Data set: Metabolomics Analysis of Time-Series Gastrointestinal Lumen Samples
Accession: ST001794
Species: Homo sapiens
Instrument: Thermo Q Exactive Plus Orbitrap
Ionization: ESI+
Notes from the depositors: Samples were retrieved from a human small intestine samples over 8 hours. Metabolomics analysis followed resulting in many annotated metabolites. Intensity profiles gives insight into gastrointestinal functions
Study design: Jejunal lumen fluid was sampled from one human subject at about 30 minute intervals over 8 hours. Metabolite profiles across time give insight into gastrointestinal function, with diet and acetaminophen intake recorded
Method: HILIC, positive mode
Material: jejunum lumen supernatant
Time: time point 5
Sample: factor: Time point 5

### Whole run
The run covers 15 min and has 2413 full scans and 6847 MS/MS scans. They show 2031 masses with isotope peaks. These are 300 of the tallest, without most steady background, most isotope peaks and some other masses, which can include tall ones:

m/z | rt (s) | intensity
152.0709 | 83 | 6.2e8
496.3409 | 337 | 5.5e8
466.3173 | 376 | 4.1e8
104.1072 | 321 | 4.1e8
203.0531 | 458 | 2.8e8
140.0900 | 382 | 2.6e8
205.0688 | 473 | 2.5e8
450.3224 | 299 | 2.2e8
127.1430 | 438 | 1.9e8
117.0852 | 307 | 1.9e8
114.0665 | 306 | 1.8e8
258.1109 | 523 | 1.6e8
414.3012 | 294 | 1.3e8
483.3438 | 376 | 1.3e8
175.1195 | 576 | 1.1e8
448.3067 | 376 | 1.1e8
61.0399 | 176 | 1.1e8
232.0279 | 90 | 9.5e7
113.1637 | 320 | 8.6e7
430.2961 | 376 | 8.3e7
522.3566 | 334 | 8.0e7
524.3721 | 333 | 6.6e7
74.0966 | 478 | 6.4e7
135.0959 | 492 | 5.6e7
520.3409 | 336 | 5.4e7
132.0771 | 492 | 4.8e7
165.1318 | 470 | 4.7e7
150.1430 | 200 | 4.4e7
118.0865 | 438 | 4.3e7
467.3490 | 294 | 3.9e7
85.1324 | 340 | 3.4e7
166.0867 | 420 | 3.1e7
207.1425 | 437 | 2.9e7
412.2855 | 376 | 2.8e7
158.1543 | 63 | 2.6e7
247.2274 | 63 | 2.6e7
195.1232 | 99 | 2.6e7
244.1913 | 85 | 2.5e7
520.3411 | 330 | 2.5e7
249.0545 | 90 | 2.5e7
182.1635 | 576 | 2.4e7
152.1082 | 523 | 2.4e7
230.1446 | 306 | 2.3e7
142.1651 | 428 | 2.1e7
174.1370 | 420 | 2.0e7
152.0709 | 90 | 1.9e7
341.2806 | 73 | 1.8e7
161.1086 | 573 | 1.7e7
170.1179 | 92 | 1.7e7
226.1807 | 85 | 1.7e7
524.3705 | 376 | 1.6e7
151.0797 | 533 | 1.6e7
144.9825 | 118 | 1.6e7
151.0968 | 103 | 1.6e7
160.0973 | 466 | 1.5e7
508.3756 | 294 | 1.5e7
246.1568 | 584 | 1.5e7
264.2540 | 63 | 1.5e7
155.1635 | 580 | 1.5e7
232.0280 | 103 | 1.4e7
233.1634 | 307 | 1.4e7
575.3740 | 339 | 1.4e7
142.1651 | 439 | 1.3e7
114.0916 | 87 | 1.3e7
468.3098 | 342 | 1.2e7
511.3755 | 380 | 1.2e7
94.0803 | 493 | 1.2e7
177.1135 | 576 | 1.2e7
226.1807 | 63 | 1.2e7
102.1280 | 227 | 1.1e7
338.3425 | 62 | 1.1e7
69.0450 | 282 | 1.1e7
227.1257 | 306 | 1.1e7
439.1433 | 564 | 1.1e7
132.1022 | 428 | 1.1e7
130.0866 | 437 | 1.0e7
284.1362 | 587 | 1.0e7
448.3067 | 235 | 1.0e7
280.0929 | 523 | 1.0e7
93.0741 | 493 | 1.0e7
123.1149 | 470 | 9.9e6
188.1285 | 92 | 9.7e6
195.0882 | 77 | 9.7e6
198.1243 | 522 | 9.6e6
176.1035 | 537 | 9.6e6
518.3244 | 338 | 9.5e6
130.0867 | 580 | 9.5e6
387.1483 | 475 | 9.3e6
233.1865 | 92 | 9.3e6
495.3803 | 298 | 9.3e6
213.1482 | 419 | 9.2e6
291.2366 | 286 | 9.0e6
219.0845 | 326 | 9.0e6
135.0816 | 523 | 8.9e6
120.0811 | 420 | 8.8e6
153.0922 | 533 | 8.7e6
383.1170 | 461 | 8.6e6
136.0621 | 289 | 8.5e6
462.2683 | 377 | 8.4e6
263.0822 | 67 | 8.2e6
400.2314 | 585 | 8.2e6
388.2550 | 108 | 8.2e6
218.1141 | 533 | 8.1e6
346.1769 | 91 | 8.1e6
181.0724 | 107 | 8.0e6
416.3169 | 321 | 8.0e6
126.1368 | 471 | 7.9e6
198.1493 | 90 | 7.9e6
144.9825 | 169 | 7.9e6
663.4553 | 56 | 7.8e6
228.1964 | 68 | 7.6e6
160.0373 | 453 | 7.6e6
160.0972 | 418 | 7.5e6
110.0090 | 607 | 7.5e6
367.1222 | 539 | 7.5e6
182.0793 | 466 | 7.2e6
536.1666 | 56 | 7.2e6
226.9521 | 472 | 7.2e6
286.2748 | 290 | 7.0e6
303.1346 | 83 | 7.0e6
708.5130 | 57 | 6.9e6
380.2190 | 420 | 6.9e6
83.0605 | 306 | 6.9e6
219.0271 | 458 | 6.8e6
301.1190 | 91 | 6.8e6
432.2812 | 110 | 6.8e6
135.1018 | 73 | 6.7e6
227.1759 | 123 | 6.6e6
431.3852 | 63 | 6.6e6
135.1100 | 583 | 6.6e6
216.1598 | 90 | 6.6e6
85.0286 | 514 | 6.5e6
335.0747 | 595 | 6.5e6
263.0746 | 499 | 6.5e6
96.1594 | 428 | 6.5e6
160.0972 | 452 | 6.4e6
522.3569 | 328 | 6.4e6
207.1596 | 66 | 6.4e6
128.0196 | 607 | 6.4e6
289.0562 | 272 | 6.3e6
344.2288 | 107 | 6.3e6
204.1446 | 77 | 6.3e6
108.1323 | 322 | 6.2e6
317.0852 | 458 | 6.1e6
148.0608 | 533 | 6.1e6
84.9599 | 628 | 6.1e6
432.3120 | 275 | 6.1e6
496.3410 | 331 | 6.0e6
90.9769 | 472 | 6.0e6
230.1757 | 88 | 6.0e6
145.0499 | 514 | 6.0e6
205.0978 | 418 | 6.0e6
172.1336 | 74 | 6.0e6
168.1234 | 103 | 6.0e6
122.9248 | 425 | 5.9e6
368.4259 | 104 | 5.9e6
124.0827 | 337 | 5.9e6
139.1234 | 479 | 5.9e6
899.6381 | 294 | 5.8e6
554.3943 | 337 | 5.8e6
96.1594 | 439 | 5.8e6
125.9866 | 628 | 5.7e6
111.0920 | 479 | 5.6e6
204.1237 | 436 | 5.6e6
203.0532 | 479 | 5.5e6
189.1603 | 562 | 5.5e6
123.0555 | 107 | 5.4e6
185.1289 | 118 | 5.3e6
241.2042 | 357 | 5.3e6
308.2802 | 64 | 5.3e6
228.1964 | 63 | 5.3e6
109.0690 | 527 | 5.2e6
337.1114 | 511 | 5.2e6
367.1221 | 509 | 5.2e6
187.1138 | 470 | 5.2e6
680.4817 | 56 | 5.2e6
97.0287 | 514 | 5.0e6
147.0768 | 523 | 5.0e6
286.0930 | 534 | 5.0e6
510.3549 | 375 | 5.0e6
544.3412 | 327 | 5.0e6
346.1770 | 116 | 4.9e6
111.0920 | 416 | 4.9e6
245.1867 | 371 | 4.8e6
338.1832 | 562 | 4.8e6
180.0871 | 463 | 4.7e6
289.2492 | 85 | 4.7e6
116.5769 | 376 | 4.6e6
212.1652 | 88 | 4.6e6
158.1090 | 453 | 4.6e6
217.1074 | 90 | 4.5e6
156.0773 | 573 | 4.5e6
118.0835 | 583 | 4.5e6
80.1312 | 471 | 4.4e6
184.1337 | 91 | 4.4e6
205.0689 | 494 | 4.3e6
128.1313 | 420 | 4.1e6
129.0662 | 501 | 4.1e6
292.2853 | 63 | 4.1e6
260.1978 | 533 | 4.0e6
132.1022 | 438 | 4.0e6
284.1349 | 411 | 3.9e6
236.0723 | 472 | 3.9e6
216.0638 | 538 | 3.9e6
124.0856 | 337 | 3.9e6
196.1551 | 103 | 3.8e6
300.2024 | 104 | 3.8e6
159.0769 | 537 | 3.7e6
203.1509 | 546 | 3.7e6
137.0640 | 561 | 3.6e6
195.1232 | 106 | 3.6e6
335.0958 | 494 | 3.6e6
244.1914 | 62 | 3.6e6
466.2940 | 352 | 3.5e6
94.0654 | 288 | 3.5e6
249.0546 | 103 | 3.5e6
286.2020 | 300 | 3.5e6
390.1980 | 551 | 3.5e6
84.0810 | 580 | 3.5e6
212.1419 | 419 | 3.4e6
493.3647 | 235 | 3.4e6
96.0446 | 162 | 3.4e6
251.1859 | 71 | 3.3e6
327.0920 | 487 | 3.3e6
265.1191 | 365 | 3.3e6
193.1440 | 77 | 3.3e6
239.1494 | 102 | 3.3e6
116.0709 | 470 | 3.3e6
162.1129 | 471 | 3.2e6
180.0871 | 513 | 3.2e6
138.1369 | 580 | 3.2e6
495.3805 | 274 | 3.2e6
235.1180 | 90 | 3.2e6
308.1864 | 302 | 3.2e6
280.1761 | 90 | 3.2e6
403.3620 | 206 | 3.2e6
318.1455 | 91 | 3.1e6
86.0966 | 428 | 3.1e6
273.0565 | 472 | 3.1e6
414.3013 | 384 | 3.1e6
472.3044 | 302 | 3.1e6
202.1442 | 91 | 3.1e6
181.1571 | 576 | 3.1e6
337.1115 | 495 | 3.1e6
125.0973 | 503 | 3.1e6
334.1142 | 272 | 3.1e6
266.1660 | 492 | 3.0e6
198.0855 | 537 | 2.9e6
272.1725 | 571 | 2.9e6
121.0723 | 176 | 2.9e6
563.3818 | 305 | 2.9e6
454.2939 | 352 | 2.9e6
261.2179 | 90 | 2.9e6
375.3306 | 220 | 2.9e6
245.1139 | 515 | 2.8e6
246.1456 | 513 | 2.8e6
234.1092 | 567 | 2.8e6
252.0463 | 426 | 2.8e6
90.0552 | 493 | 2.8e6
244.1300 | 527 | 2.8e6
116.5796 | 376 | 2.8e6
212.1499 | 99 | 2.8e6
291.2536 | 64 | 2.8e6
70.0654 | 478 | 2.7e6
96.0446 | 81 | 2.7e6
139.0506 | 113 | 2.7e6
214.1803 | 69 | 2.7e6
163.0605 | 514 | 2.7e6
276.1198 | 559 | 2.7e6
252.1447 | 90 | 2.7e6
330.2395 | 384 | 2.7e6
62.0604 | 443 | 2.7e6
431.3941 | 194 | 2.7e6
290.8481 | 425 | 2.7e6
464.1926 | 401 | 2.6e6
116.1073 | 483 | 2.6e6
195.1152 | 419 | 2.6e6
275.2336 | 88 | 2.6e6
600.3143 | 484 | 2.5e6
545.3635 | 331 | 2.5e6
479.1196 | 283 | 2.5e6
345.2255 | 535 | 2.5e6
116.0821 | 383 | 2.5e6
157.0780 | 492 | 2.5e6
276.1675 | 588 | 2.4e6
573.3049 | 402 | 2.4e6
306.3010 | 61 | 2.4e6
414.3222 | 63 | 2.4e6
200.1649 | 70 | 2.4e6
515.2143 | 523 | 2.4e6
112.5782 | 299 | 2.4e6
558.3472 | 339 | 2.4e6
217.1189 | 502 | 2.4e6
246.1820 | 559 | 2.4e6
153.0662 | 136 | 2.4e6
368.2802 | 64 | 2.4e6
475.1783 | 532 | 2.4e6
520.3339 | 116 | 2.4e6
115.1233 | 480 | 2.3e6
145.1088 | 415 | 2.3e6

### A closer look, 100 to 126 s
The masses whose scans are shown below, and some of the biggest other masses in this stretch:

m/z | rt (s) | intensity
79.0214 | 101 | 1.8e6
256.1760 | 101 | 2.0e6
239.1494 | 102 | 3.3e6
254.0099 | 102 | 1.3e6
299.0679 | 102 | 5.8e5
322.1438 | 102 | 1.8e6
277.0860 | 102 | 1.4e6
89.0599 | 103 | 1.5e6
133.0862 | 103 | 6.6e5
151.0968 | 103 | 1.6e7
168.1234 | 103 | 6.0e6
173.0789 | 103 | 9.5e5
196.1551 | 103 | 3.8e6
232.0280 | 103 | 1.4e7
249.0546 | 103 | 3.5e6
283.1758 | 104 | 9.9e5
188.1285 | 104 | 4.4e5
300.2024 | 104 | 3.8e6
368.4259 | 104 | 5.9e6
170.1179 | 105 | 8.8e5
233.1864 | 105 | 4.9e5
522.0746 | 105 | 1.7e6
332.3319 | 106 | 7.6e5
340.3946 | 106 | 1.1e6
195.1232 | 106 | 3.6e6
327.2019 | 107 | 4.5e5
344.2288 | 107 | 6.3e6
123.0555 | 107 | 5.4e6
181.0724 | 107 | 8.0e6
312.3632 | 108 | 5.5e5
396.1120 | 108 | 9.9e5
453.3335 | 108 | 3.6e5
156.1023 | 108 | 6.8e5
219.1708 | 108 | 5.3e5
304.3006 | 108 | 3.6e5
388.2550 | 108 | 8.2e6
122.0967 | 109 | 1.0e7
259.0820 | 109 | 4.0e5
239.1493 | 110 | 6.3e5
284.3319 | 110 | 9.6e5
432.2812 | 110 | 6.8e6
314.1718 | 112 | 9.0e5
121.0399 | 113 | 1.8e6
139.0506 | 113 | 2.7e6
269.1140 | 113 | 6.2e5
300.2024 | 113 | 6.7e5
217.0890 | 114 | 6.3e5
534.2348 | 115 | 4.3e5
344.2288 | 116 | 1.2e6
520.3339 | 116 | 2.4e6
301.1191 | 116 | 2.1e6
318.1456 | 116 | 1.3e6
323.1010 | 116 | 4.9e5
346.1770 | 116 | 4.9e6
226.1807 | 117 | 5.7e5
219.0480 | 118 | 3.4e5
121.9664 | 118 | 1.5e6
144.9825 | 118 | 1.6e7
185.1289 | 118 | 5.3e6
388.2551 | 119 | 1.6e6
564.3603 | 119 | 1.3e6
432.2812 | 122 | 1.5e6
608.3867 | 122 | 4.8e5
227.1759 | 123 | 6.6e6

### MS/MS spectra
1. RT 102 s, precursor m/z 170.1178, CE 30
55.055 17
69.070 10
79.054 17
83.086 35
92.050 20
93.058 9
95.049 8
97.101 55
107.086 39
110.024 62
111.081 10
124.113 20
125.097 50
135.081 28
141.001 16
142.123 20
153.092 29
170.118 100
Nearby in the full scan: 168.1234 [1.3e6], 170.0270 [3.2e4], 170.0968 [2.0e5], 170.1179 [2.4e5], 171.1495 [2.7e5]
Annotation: Composition C9H16NO2+; not identified further. The spectrum may be mixed.
Annotated peaks: m/z 55.055 C4H7+ | m/z 69.070 C5H9+ | m/z 79.054 C6H7+ | m/z 83.086 C6H11+ | m/z 92.050 C6H6N+ | m/z 93.058 C6H7N+• | m/z 95.049 C6H7O+ | m/z 97.101 C7H13+ | m/z 107.086 C8H11+ | m/z 111.081 C7H11O+ | m/z 124.113 C8H14N+ | m/z 125.097 C8H13O+ | m/z 135.081 C9H11O+ | m/z 142.123 C8H16NO+ | m/z 153.092 C9H13O2+ | m/z 170.118 C9H16NO2+ (precursor)

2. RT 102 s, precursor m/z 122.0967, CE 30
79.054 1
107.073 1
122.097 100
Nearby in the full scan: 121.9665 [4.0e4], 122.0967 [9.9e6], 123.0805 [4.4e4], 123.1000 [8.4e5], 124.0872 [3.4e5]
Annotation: C8H12N+; most likely C8H11N as [M+H]+. No structure assigned. A better scan would help confirm this.
Chance of each structure for C8H11N [M+H]+: 2,4,6-Trimethylpyridine, Cc1cc(C)nc(C)c1: 0.37 | 2,6-Xylidine, Cc1cccc(C)c1N: 0.05 | not listed: 0.58
Annotated peaks: m/z 79.054 C6H7+ | m/z 107.073 C7H9N+• | m/z 122.097 C8H12N+ (precursor)

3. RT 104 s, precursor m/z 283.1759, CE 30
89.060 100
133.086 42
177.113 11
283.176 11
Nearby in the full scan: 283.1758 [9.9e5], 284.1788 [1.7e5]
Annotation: Putatively Hexaethylene glycol (C12H26O7, [M+H]+): C(CO)OCCOCCOCCOCCOCCO.
Annotated peaks: m/z 89.060 C4H9O2+ (*CCOCCO) | m/z 133.086 C6H13O3+ (*CCOCCOCCO) | m/z 177.113 C8H17O4+ (*CCOCCOCCOCCO) | m/z 283.176 C12H27O7+ (precursor)

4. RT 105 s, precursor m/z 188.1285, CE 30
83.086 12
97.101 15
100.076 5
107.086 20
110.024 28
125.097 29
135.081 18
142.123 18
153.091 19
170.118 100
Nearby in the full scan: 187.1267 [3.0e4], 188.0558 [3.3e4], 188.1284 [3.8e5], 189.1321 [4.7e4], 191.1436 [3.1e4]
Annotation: Tentatively 9-amino-9-oxononanoic acid, NC(=O)CCCCCCCC(=O)O (C9H17NO3, [M+H]+). Likely class: Fatty Acyls.
Chance of each structure for C9H17NO3 [M+H]+: 9-amino-9-oxononanoic acid, NC(=O)CCCCCCCC(=O)O: 0.51 | 8-amino-7-oxononanoic acid, CC(N)C(=O)CCCCCC(=O)O: 0.07 | 8-amino-2-methyl-8-oxooctanoic acid, CC(CCCCCC(N)=O)C(=O)O: 0.05 | not listed: 0.37
Annotated peaks: m/z 83.086 C6H11+ | m/z 97.101 C7H13+ | m/z 100.076 C5H10NO+ | m/z 107.086 C8H11+ | m/z 125.097 C8H13O+ | m/z 135.081 C9H11O+ | m/z 142.123 C8H16NO+ | m/z 153.091 C9H13O2+ | m/z 170.118 C9H16NO2+

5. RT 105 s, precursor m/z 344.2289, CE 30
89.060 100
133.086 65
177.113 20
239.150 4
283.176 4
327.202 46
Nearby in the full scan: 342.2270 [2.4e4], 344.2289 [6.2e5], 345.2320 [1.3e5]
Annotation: [M+NH4]+ of C14H30O8: heptaethylene glycol, OCCOCCOCCOCCOCCOCCOCCO.
Chance of each structure for C14H30O8 [M+NH4]+: heptaethylene glycol, OCCOCCOCCOCCOCCOCCOCCO: 0.96 | not listed: 0.04
Annotated peaks: m/z 89.060 C4H9O2+ (*CCOCCO) | m/z 133.086 C6H13O3+ (*CCOCCOCCO) | m/z 177.113 C8H17O4+ (*CCOCCOCCOCCO) | m/z 239.150 C10H23O6+ (*OCCOCCOCCOCCOCCO) | m/z 283.176 C12H27O7+ (*OCCOCCOCCOCCOCCOCCO) | m/z 327.202 C14H31O8+

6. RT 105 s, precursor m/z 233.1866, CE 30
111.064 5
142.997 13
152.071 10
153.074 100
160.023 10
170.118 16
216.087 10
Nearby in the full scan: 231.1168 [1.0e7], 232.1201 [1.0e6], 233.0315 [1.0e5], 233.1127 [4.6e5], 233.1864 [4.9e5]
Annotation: Ion formula probably C11H25N2O3+. A better scan would help confirm this. Much of the strong signal is not assigned to this ion. The spectrum may be mixed.

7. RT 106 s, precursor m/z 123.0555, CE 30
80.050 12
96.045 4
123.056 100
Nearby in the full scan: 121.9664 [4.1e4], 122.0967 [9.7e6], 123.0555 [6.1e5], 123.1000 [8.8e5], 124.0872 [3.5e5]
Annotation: [M+H]+ of C6H6N2O: Nicotinamide, NC(=O)c1cccnc1.
Chance of each structure for C6H6N2O [M+H]+: Nicotinamide, NC(=O)c1cccnc1: 0.93 | Isonicotinamide, NC(=O)c1ccncc1: 0.04 | not listed: 0.03
Annotated peaks: m/z 80.050 C5H6N+ | m/z 96.045 C5H6NO+ | m/z 123.056 C6H7N2O+ (precursor)

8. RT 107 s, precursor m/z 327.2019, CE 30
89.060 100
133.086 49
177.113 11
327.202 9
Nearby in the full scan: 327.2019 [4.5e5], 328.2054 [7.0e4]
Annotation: Elutes with scan 5, and together they fit one molecule, C14H30O8, as [M+NH4]+ there and [M+H]+ here. So this ion is probably C14H31O8+.
Annotated peaks: m/z 89.060 C4H9O2+ | m/z 133.086 C6H13O3+ | m/z 177.113 C8H17O4+ | m/z 327.202 C14H31O8+ (precursor)

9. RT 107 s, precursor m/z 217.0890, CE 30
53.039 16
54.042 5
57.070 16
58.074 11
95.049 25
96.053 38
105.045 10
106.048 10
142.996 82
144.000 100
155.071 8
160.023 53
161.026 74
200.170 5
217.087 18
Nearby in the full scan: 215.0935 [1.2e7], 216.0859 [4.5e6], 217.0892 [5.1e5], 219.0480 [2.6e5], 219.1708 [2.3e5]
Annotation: Reads as magnesium adduct ion (MgC4H16N3O4Na+).

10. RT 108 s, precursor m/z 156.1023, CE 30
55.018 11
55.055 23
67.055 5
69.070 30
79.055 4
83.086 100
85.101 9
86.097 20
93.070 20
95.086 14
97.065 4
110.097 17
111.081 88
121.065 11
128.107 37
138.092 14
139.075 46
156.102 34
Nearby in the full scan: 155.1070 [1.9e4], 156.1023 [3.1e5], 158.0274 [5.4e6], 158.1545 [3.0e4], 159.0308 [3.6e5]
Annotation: Composition C8H14NO2+; not identified further.
Annotated peaks: m/z 55.018 C3H3O+ | m/z 55.055 C4H7+ | m/z 67.055 C5H7+ | m/z 69.070 C5H9+ | m/z 79.055 C6H7+ | m/z 83.086 C6H11+ | m/z 85.101 C6H13+ | m/z 86.097 C5H12N+ | m/z 93.070 C7H9+ | m/z 95.086 C7H11+ | m/z 97.065 C6H9O+ | m/z 110.097 C7H12N+ | m/z 111.081 C7H11O+ | m/z 121.065 C8H9O+ | m/z 128.107 C7H14NO+ | m/z 138.092 C8H12NO+ | m/z 139.075 C8H11O2+ | m/z 156.102 C8H14NO2+ (precursor)

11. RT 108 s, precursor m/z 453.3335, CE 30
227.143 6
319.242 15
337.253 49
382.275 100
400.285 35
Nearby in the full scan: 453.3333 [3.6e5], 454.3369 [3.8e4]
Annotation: Ion formula probably C25H45N2O5+.
Chance of each structure for C25H41NO5 [M+NH4]+: COC(=O)CCC(C)C1CCC2C3C(O)CC4CC(=NO)CCC4(C)C3CC(O)C12C: 0.17 | not listed: 0.83
Annotated peaks: m/z 227.143 C16H19O+ | m/z 319.242 C24H31+ | m/z 337.253 C24H33O+ | m/z 382.275 C25H36NO2+ | m/z 400.285 C25H38NO3+

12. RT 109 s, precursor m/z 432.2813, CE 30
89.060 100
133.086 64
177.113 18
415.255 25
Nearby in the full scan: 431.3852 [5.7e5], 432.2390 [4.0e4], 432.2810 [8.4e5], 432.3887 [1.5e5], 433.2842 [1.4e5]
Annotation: [M+NH4]+ of C18H38O10, probably Nonaethylene glycol, OCCOCCOCCOCCOCCOCCOCCOCCOCCO. Likely class: Organooxygen compounds.
Chance of each structure for C18H38O10 [M+NH4]+: Nonaethylene glycol, OCCOCCOCCOCCOCCOCCOCCOCCOCCO: 0.88 | not listed: 0.12
Annotated peaks: m/z 89.060 C4H9O2+ (*CCOCCO) | m/z 133.086 C6H13O3+ (*CCOCCOCCO) | m/z 177.113 C8H17O4+ (*CCOCCOCCOCCO) | m/z 415.255 C18H39O10+

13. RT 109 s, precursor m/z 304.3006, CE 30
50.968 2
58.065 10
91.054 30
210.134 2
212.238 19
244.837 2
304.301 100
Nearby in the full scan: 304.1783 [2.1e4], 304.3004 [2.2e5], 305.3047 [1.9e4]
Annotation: Composition C21H38N+; not identified further.
Annotated peaks: m/z 58.065 C3H8N+ | m/z 91.054 C7H7+ | m/z 212.238 C14H30N+ | m/z 304.301 C21H38N+ (precursor)

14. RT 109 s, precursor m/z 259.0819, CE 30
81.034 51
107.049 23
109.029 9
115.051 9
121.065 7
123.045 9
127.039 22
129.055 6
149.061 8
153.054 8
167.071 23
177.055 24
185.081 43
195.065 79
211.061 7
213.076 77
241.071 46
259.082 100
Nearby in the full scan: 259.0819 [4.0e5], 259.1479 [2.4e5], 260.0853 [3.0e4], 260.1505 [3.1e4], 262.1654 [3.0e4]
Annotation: C11H15O7+; most likely C11H14O7 as [M+H]+. No structure assigned.
Annotated peaks: m/z 81.034 C5H5O+ | m/z 107.049 C7H7O+ | m/z 109.029 C6H5O2+ | m/z 121.065 C8H9O+ | m/z 123.045 C7H7O2+ | m/z 127.039 C6H7O3+ | m/z 129.055 C6H9O3+ | m/z 149.061 C9H9O2+ | m/z 153.054 C8H9O3+ | m/z 167.071 C9H11O3+ | m/z 177.055 C10H9O3+ | m/z 185.081 C9H13O4+ | m/z 195.065 C10H11O4+ | m/z 211.061 C10H11O5+ | m/z 213.076 C10H13O5+ | m/z 241.071 C11H13O6+ | m/z 259.082 C11H15O7+ (precursor)

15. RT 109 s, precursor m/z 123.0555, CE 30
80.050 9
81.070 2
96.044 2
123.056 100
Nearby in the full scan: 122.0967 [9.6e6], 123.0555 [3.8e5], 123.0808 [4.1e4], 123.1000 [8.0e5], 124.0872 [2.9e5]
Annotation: [M+H]+ of C6H6N2O, probably Nicotinamide, NC(=O)c1cccnc1. The spectrum may be mixed.
Chance of each structure for C6H6N2O [M+H]+: Nicotinamide, NC(=O)c1cccnc1: 0.89 | Isonicotinamide, NC(=O)c1ccncc1: 0.05 | not listed: 0.06
Annotated peaks: m/z 80.050 C5H6N+ | m/z 96.044 C5H6NO+ | m/z 123.056 C6H7N2O+ (precursor)

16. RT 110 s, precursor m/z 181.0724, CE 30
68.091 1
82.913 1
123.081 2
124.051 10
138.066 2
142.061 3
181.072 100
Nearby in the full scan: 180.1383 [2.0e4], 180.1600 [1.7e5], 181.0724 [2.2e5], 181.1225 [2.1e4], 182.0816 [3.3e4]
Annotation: [M+H]+ of C7H8N4O2, probably Theophylline, Cn1c(=O)c2[nH]cnc2n(C)c1=O.
Chance of each structure for C7H8N4O2 [M+H]+: Theophylline, Cn1c(=O)c2[nH]cnc2n(C)c1=O: 0.73 | Paraxanthine, Cn1c(O)nc2ncn(C)c2c1=O: 0.09 | 1,9-dimethyl-3H-purine-2,6-dione, Cn1c(=O)[nH]c2c(ncn2C)c1=O: 0.04 | not listed: 0.14
Annotated peaks: m/z 124.051 C5H6N3O+ | m/z 138.066 C6H8N3O+ | m/z 142.061 C5H8N3O2+ | m/z 181.072 C7H9N4O2+ (precursor)

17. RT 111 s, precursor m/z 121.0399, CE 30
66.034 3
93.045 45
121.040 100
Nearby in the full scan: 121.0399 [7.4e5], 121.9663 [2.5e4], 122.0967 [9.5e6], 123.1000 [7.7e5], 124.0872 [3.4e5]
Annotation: Composition C6H5N2O+; not identified further.
Chance of each structure for C6H4N2O [M+H]+: 2-formylpyrrole-1-carbonitrile, N#Cn1cccc1C=O: 0.04 | pyrrolo[1,2-a]imidazol-5-one, O=C1C=Cc2nccn21: 0.04 | 5-formyl-1H-pyrrole-2-carbonitrile, N#Cc1ccc(C=O)[nH]1: 0.04 | not listed: 0.88
Annotated peaks: m/z 66.034 C4H4N+ | m/z 93.045 C5H5N2+ | m/z 121.040 C6H5N2O+ (precursor)

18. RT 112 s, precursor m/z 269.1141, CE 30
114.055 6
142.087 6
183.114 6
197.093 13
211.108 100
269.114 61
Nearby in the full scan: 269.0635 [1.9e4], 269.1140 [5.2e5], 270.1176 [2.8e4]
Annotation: Composition C12H17N2O5+; not identified further.
Annotated peaks: m/z 114.055 C5H8NO2+ | m/z 142.087 C7H12NO2+ | m/z 183.114 C9H15N2O2+ | m/z 197.093 C9H13N2O3+ | m/z 211.108 C10H15N2O3+ | m/z 269.114 C12H17N2O5+ (precursor)

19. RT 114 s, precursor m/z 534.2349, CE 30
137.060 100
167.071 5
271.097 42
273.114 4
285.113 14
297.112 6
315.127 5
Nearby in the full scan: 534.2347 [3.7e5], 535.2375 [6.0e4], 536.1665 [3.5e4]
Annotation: C27H36NO10+; most likely C27H32O10 as [M+NH4]+. No structure assigned.
Chance of each structure for C27H32O10 [M+NH4]+: COc1cc(C(O)C(CO)Oc2ccc(C(O)C(CO)c3ccc(O)c(OC)c3)cc2OC)ccc1O: 0.44 | COc1cc(C(O)C(CO)Oc2ccc(C(O)C(CO)Oc3ccccc3OC)cc2OC)ccc1O: 0.06 | not listed: 0.50
Annotated peaks: m/z 137.060 C8H9O2+ | m/z 167.071 C9H11O3+ | m/z 271.097 C16H15O4+ | m/z 285.113 C17H17O4+ | m/z 297.112 C18H17O4+

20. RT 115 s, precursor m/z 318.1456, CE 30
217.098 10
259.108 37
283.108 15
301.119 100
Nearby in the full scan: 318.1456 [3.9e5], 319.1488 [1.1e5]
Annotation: C16H20N3O4+; most likely C16H16N2O4 as [M+NH4]+. No structure assigned. Likely class: Benzene and substituted derivatives.
Chance of each structure for C16H16N2O4 [M+NH4]+: CC(=O)Nc1ccc(O)c(-c2cc(NC(C)=O)ccc2O)c1: 0.25 | CC(=O)Nc1cc(-c2ccc(O)c(NC(C)=O)c2)ccc1O: 0.15 | not listed: 0.60
Annotated peaks: m/z 217.098 C12H13N2O2+ | m/z 259.108 C14H15N2O3+ | m/z 283.108 C16H15N2O3+ | m/z 301.119 C16H17N2O4+

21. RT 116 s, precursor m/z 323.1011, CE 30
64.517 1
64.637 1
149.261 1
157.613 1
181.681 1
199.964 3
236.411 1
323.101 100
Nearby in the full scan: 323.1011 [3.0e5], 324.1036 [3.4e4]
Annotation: Elutes with scan 20, and the two masses fit one molecule, C16H16N2O4, as [M+NH4]+ there and [M+Na]+ here. So this ion is probably C16H16N2NaO4+.

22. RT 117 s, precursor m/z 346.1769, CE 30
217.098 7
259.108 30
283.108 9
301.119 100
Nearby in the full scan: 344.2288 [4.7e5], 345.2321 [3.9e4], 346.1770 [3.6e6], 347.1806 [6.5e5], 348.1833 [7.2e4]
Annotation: Ion formula probably C18H24N3O4+.
Annotated peaks: m/z 217.098 C12H13N2O2+ | m/z 259.108 C14H15N2O3+ | m/z 283.108 C16H15N2O3+ | m/z 301.119 C16H17N2O4+

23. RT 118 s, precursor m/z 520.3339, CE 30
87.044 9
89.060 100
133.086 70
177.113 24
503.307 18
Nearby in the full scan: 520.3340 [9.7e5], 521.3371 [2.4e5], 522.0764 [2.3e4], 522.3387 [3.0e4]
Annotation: C22H46O12, seen as [M+NH4]+. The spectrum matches undecaethylene glycol, OCCOCCOCCOCCOCCOCCOCCOCCOCCOCCOCCO (MSI level 2).
Annotated peaks: m/z 87.044 C4H7O2+ | m/z 89.060 C4H9O2+ (*CCOCCO) | m/z 133.086 C6H13O3+ (*CCOCCOCCO) | m/z 177.113 C8H17O4+ (*CCOCCOCCOCCO) | m/z 503.307 C22H47O12+

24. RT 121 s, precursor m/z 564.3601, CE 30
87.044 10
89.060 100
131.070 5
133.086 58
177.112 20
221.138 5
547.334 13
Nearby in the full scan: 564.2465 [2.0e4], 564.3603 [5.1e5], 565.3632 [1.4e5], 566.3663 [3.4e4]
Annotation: dodecaethylene glycol, C24H50O13, [M+NH4]+, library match (level 2). SMILES OCCOCCOCCOCCOCCOCCOCCOCCOCCOCCOCCOCCO.
Annotated peaks: m/z 87.044 C4H7O2+ | m/z 89.060 C4H9O2+ (*CCOCCO) | m/z 131.070 C6H11O3+ | m/z 133.086 C6H13O3+ (*CCOCCOCCO) | m/z 177.112 C8H17O4+ (*CCOCCOCCOCCO) | m/z 221.138 C10H21O5+ (*CCOCCOCCOCCOCCO) | m/z 547.334 C24H51O13+

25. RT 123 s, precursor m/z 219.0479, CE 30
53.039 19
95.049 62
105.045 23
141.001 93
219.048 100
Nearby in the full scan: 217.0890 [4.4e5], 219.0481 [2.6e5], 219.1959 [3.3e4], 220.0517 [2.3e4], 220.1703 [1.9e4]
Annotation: Composition C12H11O2S+; not identified further.
Annotated peaks: m/z 53.039 C4H5+ | m/z 95.049 C6H7O+ | m/z 141.001 C6H5O2S+ | m/z 219.048 C12H11O2S+ (precursor)

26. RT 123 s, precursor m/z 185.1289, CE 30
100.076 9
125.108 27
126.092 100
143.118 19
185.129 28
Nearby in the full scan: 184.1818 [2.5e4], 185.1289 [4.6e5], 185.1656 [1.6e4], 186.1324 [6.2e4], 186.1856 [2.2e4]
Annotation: Composition C9H17N2O2+; not identified further. Likely class: Pyrrolidines.
Annotated peaks: m/z 100.076 C5H10NO+ | m/z 125.108 C7H13N2+ | m/z 126.092 C7H12NO+ | m/z 143.118 C7H15N2O+ | m/z 185.129 C9H17N2O2+ (precursor)

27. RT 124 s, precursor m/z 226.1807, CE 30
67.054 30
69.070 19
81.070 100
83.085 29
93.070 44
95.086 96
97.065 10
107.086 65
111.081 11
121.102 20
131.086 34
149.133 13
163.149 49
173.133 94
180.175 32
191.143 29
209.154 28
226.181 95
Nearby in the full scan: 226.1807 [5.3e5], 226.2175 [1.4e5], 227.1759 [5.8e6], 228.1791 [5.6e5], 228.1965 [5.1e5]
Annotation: Composition C13H24NO2+; not identified further.
Annotated peaks: m/z 67.054 C5H7+ | m/z 69.070 C5H9+ | m/z 81.070 C6H9+ | m/z 83.085 C6H11+ | m/z 93.070 C7H9+ | m/z 95.086 C7H11+ | m/z 97.065 C6H9O+ | m/z 107.086 C8H11+ | m/z 111.081 C7H11O+ | m/z 121.102 C9H13+ | m/z 131.086 C10H11+ | m/z 149.133 C11H17+ | m/z 163.149 C12H19+ | m/z 173.133 C13H17+ | m/z 180.175 C12H22N+ | m/z 191.143 C13H19O+ | m/z 209.154 C13H21O2+ | m/z 226.181 C13H24NO2+ (precursor)

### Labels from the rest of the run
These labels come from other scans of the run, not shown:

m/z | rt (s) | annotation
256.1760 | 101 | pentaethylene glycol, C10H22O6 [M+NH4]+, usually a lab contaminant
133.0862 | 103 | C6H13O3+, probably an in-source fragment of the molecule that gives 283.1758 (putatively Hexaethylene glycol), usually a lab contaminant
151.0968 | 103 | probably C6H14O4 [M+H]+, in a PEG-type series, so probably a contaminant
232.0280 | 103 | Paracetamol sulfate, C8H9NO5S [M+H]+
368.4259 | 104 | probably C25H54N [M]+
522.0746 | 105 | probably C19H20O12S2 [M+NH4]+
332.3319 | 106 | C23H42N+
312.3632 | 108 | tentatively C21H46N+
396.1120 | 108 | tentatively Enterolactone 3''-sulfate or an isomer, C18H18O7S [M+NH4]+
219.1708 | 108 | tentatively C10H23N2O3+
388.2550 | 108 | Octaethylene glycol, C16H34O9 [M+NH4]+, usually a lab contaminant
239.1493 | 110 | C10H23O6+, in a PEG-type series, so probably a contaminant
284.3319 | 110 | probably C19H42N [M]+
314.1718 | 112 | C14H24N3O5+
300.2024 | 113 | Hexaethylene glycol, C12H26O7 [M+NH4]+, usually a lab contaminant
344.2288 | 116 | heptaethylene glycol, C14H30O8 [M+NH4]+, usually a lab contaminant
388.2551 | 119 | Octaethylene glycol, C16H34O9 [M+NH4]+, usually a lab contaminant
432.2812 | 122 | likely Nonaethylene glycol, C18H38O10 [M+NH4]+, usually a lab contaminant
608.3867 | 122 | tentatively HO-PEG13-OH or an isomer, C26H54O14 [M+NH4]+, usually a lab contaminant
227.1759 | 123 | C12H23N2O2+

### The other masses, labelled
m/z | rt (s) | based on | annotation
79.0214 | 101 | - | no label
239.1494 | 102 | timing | probably [M+H]+ of the molecule that gives 256.1760 (pentaethylene glycol), usually a lab contaminant
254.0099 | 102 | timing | probably [M+Na]+ of the molecule that gives 232.0280 (Paracetamol sulfate)
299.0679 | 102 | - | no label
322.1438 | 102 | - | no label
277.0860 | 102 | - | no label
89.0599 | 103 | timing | probably an in-source fragment of the molecule that gives 283.1758 (putatively Hexaethylene glycol), usually a lab contaminant
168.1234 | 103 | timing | probably [M+NH4]+ of the molecule that gives 151.0968 (C6H14O4), in a PEG-type series, so probably a contaminant
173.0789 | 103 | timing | probably [M+Na]+ of the molecule that gives 151.0968 (C6H14O4), in a PEG-type series, so probably a contaminant
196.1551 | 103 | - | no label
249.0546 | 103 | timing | probably [M+NH4]+ of the molecule that gives 232.0280 (Paracetamol sulfate)
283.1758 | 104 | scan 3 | putatively Hexaethylene glycol, C12H26O7 [M+H]+, usually a lab contaminant
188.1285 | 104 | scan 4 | tentatively 9-amino-9-oxononanoic acid, C9H17NO3 [M+H]+
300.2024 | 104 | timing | probably [M+NH4]+ of the molecule that gives 283.1758 (putatively Hexaethylene glycol), usually a lab contaminant
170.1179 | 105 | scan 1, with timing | probably [M+H-H2O]+ of the molecule that gives 188.1285 (tentatively 9-amino-9-oxononanoic acid)
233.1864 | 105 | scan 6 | tentatively C11H25N2O3+ (the spectrum may be mixed)
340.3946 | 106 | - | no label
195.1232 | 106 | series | likely an ethoxylated polymer, in a series 44.026 Da apart in neutral mass
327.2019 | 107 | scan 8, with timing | probably [M+H]+ of the molecule that gives 344.2288 (heptaethylene glycol), usually a lab contaminant
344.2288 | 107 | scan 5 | heptaethylene glycol, C14H30O8 [M+NH4]+, usually a lab contaminant
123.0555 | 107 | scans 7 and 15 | Nicotinamide, C6H6N2O [M+H]+
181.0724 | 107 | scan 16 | likely Theophylline, C7H8N4O2 [M+H]+
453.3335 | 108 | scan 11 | tentatively C25H45N2O5+
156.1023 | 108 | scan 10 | C8H14NO2+
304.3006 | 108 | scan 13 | C21H38N+
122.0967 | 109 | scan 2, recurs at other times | probably C8H11N [M+H]+ (perhaps background, or a peak's tail)
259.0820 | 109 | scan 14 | probably C11H14O7 [M+H]+
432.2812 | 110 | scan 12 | likely Nonaethylene glycol, C18H38O10 [M+NH4]+, usually a lab contaminant
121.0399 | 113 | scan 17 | C6H5N2O+
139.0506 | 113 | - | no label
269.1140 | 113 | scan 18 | C12H17N2O5+
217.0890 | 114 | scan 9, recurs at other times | probably a magnesium adduct ion (perhaps background, or a peak's tail)
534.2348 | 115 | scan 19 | probably C27H32O10 [M+NH4]+
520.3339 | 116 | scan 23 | putatively undecaethylene glycol, C22H46O12 [M+NH4]+, usually a lab contaminant
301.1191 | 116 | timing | probably [M+H]+ of the molecule that gives 318.1456 (C16H16N2O4)
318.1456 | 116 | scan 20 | probably C16H16N2O4 [M+NH4]+
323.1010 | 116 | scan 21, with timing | probably [M+Na]+ of the molecule that gives 318.1456 (C16H16N2O4)
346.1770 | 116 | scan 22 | tentatively C18H24N3O4+
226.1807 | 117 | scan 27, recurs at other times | C13H24NO2+ (perhaps background, or a peak's tail)
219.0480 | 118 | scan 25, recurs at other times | C12H11O2S+ (perhaps background, or a peak's tail)
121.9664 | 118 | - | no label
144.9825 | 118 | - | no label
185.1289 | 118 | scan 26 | C9H17N2O2+
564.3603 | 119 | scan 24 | putatively dodecaethylene glycol, C24H50O13 [M+NH4]+, usually a lab contaminant

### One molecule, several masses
- At 101 s, 2 masses probably come from one molecule, pentaethylene glycol (C10H22O6), usually a lab contaminant: 256.1760 [M+NH4]+ and 239.1494 [M+H]+.
- At 103 s, 3 masses probably come from one molecule, Paracetamol sulfate (C8H9NO5S): 232.0280 [M+H]+, 254.0099 [M+Na]+ and 249.0546 [M+NH4]+.
- At 103 s, 3 masses probably come from one molecule, C6H14O4, in a PEG-type series, so probably a contaminant: 151.0968 [M+H]+, 173.0789 [M+Na]+ and 168.1234 [M+NH4]+.
- At 104 s, 4 masses probably come from one molecule, putatively Hexaethylene glycol (C12H26O7), usually a lab contaminant: 283.1758 [M+H]+, 300.2024 [M+NH4]+, 89.0599 fragment and 133.0862 fragment.
- At 104 s, 2 masses probably come from one molecule, tentatively 9-amino-9-oxononanoic acid (C9H17NO3): 188.1285 [M+H]+ and 170.1179 [M+H-H2O]+.
- At 107 s, 2 masses probably come from one molecule, heptaethylene glycol (C14H30O8), usually a lab contaminant: 344.2288 [M+NH4]+ and 327.2019 [M+H]+.
- At 116 s, 3 masses probably come from one molecule, C16H16N2O4: 318.1456 [M+NH4]+, 301.1191 [M+H]+ and 323.1010 [M+Na]+.